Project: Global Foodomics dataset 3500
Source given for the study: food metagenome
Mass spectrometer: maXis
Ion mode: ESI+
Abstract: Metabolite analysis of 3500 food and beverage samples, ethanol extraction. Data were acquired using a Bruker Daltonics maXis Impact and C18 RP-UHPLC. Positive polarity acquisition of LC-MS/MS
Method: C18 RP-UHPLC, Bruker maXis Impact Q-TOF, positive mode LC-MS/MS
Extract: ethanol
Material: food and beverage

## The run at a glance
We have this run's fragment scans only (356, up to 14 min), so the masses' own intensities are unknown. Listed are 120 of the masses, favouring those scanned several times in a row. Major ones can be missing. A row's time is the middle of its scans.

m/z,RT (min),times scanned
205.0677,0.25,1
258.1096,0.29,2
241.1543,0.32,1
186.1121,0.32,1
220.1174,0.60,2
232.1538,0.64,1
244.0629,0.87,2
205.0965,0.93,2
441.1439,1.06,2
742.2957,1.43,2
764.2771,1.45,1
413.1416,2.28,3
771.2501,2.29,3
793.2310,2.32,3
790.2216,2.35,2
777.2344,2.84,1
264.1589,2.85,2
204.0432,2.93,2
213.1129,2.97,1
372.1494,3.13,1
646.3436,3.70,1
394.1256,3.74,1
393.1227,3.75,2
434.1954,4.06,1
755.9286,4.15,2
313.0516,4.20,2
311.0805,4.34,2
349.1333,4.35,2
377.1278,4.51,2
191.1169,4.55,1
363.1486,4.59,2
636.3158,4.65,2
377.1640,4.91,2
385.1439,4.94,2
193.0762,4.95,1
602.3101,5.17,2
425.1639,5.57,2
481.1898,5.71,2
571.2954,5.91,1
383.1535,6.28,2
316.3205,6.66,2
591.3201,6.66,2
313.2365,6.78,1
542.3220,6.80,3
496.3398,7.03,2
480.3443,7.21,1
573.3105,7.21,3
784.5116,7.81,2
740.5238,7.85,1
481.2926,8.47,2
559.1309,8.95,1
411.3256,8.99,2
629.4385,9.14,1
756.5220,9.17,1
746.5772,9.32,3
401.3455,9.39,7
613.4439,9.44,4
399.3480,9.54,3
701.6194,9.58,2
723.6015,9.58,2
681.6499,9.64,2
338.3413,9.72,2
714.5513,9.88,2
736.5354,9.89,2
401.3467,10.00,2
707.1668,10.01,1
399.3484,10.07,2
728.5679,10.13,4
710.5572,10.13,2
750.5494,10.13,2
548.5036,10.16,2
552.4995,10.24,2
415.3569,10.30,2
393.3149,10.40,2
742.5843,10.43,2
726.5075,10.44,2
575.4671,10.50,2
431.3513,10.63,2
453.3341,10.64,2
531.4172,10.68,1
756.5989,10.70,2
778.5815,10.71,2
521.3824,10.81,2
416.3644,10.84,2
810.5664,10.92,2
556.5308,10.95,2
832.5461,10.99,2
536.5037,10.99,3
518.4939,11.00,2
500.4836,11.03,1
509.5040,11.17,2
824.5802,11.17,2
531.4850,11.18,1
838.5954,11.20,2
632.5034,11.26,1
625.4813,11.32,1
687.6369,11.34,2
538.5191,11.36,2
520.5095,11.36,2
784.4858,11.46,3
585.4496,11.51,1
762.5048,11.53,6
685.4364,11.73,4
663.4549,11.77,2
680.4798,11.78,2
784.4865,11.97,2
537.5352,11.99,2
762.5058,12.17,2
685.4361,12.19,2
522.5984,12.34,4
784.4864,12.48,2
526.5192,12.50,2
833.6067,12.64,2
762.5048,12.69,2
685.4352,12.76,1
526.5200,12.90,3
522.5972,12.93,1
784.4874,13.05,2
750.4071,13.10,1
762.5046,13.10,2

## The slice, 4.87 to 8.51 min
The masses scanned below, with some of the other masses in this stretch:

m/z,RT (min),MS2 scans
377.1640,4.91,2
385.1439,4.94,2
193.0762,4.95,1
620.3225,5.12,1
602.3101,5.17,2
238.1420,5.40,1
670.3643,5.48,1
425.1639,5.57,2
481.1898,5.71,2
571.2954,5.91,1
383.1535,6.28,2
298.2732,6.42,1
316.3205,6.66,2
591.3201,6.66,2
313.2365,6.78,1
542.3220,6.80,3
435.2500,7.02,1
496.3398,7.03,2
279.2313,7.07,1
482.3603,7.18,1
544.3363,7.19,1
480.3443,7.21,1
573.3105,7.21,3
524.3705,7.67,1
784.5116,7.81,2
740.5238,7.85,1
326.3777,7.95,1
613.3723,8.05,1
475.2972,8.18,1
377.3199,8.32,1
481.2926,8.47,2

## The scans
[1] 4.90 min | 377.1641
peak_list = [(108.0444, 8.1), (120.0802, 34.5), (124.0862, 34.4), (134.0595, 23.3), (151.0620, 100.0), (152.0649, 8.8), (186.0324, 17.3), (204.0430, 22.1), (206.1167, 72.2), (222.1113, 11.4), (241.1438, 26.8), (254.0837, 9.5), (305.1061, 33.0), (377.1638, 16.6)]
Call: Small ions: 124.0862 C6H10N3+, 120.0802 C8H10N+, 108.0444 C6H6NO+. Ranked ion formulas (unconfirmed): C18H25N4O3S+ 0.19. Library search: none.

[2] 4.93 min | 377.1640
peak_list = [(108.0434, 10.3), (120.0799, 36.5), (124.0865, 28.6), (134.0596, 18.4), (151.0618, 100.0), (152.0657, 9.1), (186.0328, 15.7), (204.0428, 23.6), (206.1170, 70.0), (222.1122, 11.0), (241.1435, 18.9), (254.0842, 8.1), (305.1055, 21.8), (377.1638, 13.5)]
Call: Small ions: 124.0865 C6H10N3+, 120.0799 C8H10N+. Ranked ion formulas (unconfirmed): C18H25N4O3S+ 0.28. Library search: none.

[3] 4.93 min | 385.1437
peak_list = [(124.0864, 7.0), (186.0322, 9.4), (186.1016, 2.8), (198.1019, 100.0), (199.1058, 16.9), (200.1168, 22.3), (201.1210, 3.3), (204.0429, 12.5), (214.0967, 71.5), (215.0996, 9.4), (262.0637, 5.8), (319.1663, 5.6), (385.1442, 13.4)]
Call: C18H21N6O2S+; most likely C18H20N6O2S as [M+H]+. No structure assigned. (p = 0.97). Likely class: Benzene and substituted derivatives.
Structure candidates for C18H20N6O2S [M+H]+, most likely first: Cc1cc(C)nc(Nc2ccc(S(=O)(=O)Nc3nc(C)cc(C)n3)cc2)n1 (in silico), p=0.23; not listed, p=0.77
Peak assignments: 124.0864 C6H10N3+; 186.0322 C6H8N3O2S+ loss of C12H13N3; 200.1168 C12H14N3+ loss of C6H7N3O2S; 214.0967 C12H12N3O+ loss of C6H9N3OS; 262.0637 C12H12N3O2S+ loss of C6H9N3; 319.1663 C18H19N6+ loss of H2O2S; 385.1442 C18H21N6O2S+ precursor

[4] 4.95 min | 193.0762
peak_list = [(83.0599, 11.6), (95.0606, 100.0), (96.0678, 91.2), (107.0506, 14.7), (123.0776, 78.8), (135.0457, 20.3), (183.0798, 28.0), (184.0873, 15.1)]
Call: Small ions: 83.0599 C4H7N2+. Formula: undetermined. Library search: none.

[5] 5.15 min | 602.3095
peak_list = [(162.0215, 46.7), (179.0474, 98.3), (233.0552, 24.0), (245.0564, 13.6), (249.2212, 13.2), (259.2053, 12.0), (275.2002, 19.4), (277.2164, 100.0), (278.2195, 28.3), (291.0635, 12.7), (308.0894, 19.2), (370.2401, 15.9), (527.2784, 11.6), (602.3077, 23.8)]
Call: Best ion formula, uncertain: C28H48N3O9S+. (p = 0.58).
Peak assignments: 162.0215 C5H8NO3S+; 179.0474 C5H11N2O3S+; 233.0552 C11H9N2O4+; 249.2212 C17H29O+; 259.2053 C18H27O+; 275.2002 C18H27O2+; 277.2164 C18H29O2+; 370.2401 C20H36NO3S+; 527.2784 C26H43N2O7S+ loss of C2H5NO2; 602.3077 C28H48N3O9S+ precursor

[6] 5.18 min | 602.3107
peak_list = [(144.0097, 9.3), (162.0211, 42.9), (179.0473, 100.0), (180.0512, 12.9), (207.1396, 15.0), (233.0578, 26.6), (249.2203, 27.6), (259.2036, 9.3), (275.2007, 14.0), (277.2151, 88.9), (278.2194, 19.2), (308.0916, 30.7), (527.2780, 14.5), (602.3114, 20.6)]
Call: Best ion formula, uncertain: C28H48N3O9S+. (p = 0.58).
Peak assignments: 162.0211 C5H8NO3S+; 249.2203 C17H29O+; 275.2007 C18H27O2+; 277.2151 C18H29O2+; 527.2780 C26H43N2O7S+ loss of C2H5NO2; 602.3114 C28H48N3O9S+ precursor

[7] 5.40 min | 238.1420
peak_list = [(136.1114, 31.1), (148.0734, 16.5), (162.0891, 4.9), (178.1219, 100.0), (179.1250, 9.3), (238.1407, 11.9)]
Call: C13H20NO3+; most likely C13H19NO3 as [M+H]+. No structure assigned. (p = 0.84).
Peak assignments: 136.1114 C9H14N+ loss of C4H6O3; 178.1219 C11H16NO+ loss of C2H4O2; 238.1407 C13H20NO3+ precursor

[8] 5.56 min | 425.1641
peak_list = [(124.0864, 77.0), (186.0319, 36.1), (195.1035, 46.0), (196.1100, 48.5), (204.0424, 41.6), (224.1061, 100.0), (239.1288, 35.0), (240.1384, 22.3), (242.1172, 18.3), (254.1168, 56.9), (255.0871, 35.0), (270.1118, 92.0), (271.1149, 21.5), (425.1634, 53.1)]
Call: Small ions: 124.0864 C6H10N3+. Ranked ion formulas (unconfirmed): C22H25N4O3S+ 0.46. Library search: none.

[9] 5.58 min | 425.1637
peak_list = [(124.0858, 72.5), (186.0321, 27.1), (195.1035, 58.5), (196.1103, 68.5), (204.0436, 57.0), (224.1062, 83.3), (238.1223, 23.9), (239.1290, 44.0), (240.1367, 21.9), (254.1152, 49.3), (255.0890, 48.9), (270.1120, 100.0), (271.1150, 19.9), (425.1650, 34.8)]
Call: Small ions: 124.0858 C6H10N3+. Ranked ion formulas (unconfirmed): C22H25N4O3S+ 0.46. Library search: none.

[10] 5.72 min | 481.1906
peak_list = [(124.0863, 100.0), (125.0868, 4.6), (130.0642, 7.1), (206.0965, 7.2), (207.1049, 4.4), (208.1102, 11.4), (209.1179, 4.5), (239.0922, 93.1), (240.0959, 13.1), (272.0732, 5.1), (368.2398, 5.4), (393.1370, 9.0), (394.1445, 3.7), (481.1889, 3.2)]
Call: Small ions: 130.0642 C9H8N+, 124.0863 C6H10N3+. Ranked ion formulas (unconfirmed): C25H29N4O4S+ 0.10. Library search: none.

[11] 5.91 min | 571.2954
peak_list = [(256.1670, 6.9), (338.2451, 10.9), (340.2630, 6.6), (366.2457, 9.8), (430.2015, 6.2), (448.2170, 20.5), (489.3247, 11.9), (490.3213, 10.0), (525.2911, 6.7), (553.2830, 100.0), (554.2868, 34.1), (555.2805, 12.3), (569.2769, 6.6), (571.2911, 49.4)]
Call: Mass differences fit H2O to 553.2830. Formula: undetermined. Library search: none.

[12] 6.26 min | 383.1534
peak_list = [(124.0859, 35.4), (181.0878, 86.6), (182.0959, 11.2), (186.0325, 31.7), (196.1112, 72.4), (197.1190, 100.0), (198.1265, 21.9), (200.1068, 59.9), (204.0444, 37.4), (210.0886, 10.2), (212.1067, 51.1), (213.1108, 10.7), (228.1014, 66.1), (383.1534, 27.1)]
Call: Best ion formula, uncertain: C20H23N4O2S+. (p = 0.78).
Peak assignments: 124.0859 C6H10N3+; 197.1190 C14H15N+•; 198.1265 C14H16N+ loss of C6H7N3O2S; 200.1068 C13H14NO+ loss of C7H9N3OS; 210.0886 C12H10N4+•; 212.1067 C14H14NO+ loss of C6H9N3OS; 228.1014 C14H14NO2+ loss of C6H9N3S; 383.1534 C20H23N4O2S+ precursor

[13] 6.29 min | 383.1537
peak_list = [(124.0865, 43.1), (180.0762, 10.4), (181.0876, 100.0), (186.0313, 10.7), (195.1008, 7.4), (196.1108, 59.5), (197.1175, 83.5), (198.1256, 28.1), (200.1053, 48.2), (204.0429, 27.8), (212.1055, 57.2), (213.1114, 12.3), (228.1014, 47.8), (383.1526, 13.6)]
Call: Best ion formula, uncertain: C20H23N4O2S+. (p = 0.78).
Peak assignments: 124.0865 C6H10N3+; 180.0762 C8H10N3O2+; 212.1055 C14H14NO+ loss of C6H9N3OS; 228.1014 C14H14NO2+ loss of C6H9N3S; 383.1526 C20H23N4O2S+ precursor

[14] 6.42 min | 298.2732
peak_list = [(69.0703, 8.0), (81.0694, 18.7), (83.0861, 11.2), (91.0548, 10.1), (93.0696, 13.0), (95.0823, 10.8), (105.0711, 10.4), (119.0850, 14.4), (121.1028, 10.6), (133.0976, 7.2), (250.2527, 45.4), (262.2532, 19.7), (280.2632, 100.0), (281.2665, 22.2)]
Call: C18H36NO2+; most likely C18H35NO2 as [M+H]+. No structure assigned. (p = 0.97).
Peak assignments: 69.0703 C5H9+; 81.0694 C6H9+; 83.0861 C6H11+; 91.0548 C7H7+; 93.0696 C7H9+; 119.0850 C9H11+; 250.2527 C17H32N+ loss of CH4O2; 262.2532 C18H32N+ loss of 2 H2O; 280.2632 C18H34NO+ loss of H2O

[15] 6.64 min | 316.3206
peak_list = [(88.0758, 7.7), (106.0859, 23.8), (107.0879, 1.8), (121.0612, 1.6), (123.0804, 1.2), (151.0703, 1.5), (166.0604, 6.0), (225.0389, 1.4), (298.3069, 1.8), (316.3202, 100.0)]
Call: Ion formula C19H42NO2+; adduct and structure open. This scan alone may not settle the call. (p = 0.98)

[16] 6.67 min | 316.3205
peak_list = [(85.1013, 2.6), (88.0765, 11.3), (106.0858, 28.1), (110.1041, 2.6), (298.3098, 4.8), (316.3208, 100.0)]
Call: Ion formula C19H42NO2+; adduct and structure open. (p = 1.00).
Peak assignments: 85.1013 C6H13+; 298.3098 C19H40NO+ loss of H2O; 316.3208 C19H42NO2+ precursor

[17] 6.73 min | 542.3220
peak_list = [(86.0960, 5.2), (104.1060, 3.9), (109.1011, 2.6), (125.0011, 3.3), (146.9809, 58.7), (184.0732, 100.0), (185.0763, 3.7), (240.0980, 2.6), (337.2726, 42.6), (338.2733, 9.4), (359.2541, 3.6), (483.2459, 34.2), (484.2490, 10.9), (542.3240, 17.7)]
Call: Best ion formula, uncertain: C26H50NNaO7P+. (p = 0.87).
Peak assignments: 86.0960 C5H12N+; 146.9809 C2H5NaO4P+; 337.2726 C21H37O3+; 483.2459 C23H41NaO7P+ loss of C3H9N; 542.3240 C26H50NNaO7P+ precursor

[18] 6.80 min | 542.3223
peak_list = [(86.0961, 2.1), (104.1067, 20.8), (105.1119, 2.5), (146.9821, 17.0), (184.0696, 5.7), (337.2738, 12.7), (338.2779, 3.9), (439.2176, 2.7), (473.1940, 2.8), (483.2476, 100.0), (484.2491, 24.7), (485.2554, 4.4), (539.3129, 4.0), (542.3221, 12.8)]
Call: C26H50NNaO7P+; most likely C26H50NO7P as [M+Na]+. No structure assigned. (p = 0.99).
Peak assignments: 104.1067 C5H14NO+; 146.9821 C2H5NaO4P+; 337.2738 C21H37O3+; 483.2476 C23H41NaO7P+ loss of C3H9N; 542.3221 C26H50NNaO7P+ precursor

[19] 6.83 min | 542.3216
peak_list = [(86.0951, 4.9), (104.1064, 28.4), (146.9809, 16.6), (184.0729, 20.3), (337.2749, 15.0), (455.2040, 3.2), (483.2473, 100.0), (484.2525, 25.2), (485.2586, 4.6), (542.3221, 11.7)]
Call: C26H50NNaO7P+; most likely C26H50NO7P as [M+Na]+. No structure assigned. (p = 0.99).
Peak assignments: 104.1064 C5H14NO+; 146.9809 C2H5NaO4P+; 337.2749 C24H35N+•; 483.2473 C23H41NaO7P+ loss of C3H9N; 542.3221 C26H50NNaO7P+ precursor

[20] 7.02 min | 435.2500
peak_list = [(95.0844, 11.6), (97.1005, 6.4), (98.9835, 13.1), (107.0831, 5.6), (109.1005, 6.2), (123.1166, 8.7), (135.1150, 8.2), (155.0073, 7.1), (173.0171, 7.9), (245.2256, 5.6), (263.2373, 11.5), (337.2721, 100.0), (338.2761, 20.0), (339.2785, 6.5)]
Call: A weak lead: LPA 18:2, C21H39O7P, [M+H]+. (p = 0.56).
Peak assignments: 95.0844 C7H11+; 97.1005 C7H13+; 98.9835 H4O4P+; 109.1005 C8H13+; 123.1166 C9H15+; 245.2256 C18H29+; 263.2373 C18H31O+ loss of C3H9O6P; 337.2721 C21H37O3+ loss of H3PO4

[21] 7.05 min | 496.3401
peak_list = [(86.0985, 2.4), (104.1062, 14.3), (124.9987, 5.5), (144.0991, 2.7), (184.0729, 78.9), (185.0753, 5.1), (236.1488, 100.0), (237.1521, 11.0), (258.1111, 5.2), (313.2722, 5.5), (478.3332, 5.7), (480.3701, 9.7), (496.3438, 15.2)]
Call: [M+H]+ of LPC 16:0, C24H50NO7P (rule-based lipid annotation). Branching and the place of the chain on the backbone are not determined.
Peak assignments: 104.1062 C5H14NO+; 124.9987 C2H6O4P+; 184.0729 C5H15NO4P+; 313.2722 C19H37O3+ loss of C5H14NO4P; 496.3438 C24H51NO7P+ precursor

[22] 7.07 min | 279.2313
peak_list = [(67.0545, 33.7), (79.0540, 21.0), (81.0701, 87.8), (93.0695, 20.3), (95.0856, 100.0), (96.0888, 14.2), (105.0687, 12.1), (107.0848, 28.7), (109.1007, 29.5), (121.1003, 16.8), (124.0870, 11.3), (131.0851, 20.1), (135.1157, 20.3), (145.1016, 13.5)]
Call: Ion formula C18H31O2+; adduct and structure open. (p = 1.00). Likely class: Fatty Acyls.
Peak assignments: 67.0545 C5H7+; 79.0540 C6H7+; 81.0701 C6H9+ loss of C12H22O2; 93.0695 C7H9+ loss of C11H22O2; 95.0856 C7H11+ loss of C11H20O2; 105.0687 C8H9+ loss of C10H22O2; 107.0848 C8H11+ loss of C10H20O2; 109.1007 C8H13+ loss of C10H18O2; 121.1003 C9H13+ loss of C9H18O2; 131.0851 C10H11+; 135.1157 C10H15+ loss of C8H16O2; 145.1016 C11H13+

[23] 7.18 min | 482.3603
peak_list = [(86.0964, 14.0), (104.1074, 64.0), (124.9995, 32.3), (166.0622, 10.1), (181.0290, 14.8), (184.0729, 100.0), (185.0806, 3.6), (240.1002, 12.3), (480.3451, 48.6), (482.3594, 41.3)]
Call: Probably LPC O-16:0, C24H52NO6P, as [M+H]+. (p = 0.75).
Peak assignments: 86.0964 C5H12N+; 104.1074 C5H14NO+; 124.9995 C2H6O4P+; 166.0622 C5H13NO3P+; 184.0729 C5H15NO4P+; 482.3594 C24H53NO6P+ precursor

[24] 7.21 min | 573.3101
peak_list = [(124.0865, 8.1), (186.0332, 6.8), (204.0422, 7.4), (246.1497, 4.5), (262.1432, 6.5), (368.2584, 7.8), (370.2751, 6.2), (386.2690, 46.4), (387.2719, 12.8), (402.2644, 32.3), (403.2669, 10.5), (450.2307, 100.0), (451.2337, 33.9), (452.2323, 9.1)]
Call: Small ions: 124.0865 C6H10N3+. Ranked ion formulas (unconfirmed): C30H45N4O5S+ 0.11. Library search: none.

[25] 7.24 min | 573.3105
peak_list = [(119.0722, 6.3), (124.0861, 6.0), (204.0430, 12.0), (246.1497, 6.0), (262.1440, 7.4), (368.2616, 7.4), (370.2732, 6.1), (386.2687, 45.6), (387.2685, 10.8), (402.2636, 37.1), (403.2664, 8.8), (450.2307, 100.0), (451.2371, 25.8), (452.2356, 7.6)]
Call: Small ions: 124.0861 C6H10N3+. Ranked ion formulas (unconfirmed): C30H45N4O5S+ 0.13. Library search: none.

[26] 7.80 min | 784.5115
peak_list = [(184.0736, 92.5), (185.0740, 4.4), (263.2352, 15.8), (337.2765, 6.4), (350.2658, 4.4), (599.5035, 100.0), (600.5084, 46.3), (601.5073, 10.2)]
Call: Fragments are those of a phosphatidylserine. Mass fits PS 36:4, C42H74NO10P, as [M+H]+. Sum composition; the individual chains are not resolved.
Peak assignments: 263.2352 C18H31O+; 599.5035 C39H67O4+ loss of C3H8NO6P

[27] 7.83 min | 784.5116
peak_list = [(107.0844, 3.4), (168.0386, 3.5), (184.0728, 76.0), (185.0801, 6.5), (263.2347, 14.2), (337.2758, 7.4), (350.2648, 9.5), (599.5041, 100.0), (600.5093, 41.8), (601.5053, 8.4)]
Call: Level 3: PS 36:4 | C42H74NO10P | [M+H]+.
Peak assignments: 185.0801 C9H13O4+; 263.2347 C18H31O+; 599.5041 C39H67O4+ loss of C3H8NO6P

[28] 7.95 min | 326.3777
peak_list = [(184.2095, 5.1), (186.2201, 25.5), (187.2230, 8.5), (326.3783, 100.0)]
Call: Likely Didecyl-dimethylammonium, CCCCCCCCCC[N+](C)(C)CCCCCCCCCC or a close isomer (C22H48N, [M]+). (p = 0.86).
Peak assignments: 186.2201 C12H28N+ loss of C10H20; 326.3783 C22H48N+ precursor

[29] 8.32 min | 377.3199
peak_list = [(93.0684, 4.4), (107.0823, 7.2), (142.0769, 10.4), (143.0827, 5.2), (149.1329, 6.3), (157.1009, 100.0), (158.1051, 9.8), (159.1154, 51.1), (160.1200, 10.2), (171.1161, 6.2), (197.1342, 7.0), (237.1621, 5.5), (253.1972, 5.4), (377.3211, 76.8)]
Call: Ion formula C28H41+; adduct and structure open. Another ion of the same compound would help confirm this. (p = 0.95).
Peak assignments: 142.0769 C11H10+•; 149.1329 C11H17+; 157.1009 C12H13+; 159.1154 C12H15+; 171.1161 C13H15+; 237.1621 C18H21+ loss of C10H20; 377.3211 C28H41+ precursor

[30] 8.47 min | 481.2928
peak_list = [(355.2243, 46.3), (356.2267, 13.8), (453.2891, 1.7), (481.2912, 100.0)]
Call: C28H42NaO5+; most likely C28H42O5 as [M+Na]+. No structure assigned. This scan alone may not settle the call. (p = 0.74).
Structure candidates for C28H42O5 [M+Na]+, most likely first: Chaxine B, CC(C)C(C)C=CC(C)C1CCC2C(=CC(=O)OC3(C)CCC(O)CC3=O)C(=O)CCC21C, p=0.29; not listed, p=0.71

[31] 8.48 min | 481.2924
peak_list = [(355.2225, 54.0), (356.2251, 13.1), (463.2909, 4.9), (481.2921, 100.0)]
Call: C28H42NaO5+; most likely C28H42O5 as [M+Na]+. No structure assigned. This scan alone may not settle the call. (p = 0.74).
Structure candidates for C28H42O5 [M+Na]+, most likely first: Chaxine B, CC(C)C(C)C=CC(C)C1CCC2C(=CC(=O)OC3(C)CCC(O)CC3=O)C(=O)CCC21C, p=0.29; not listed, p=0.71
Peak assignments: 355.2225 C21H32NaO3+ loss of C7H10O2; 481.2921 C28H42NaO5+ precursor

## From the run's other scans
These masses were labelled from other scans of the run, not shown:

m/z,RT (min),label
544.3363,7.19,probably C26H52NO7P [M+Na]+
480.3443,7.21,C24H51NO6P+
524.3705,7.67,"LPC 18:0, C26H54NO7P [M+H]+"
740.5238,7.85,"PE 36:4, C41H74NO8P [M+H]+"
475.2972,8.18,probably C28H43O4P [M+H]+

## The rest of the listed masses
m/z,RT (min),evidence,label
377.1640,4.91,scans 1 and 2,unlabelled
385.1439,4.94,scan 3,probably C18H20N6O2S [M+H]+
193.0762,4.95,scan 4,unlabelled
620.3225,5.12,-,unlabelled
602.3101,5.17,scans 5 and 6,tentatively C28H48N3O9S+
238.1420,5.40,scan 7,probably C13H19NO3 [M+H]+
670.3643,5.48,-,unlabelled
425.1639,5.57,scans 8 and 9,unlabelled
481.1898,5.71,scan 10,unlabelled
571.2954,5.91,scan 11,unlabelled
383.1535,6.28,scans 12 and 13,tentatively C20H23N4O2S+
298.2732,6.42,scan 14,probably C18H35NO2 [M+H]+
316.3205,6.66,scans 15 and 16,probably C19H42NO2+
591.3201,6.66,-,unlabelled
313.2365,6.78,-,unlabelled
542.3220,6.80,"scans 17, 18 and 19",probably C26H50NO7P [M+Na]+
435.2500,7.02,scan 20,"tentatively LPA 18:2, C21H39O7P [M+H]+"
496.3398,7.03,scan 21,"LPC 16:0, C24H50NO7P [M+H]+"
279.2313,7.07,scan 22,C18H31O2+
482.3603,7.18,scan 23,"likely LPC O-16:0, C24H52NO6P [M+H]+"
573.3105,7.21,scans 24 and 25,unlabelled
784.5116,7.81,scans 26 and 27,"PS 36:4, C42H74NO10P [M+H]+"
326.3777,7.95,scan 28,"likely Didecyl-dimethylammonium or an isomer, C22H48N [M]+, usually a lab contaminant"
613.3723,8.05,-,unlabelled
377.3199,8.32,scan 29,probably C28H41+
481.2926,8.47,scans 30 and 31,probably C28H42O5 [M+Na]+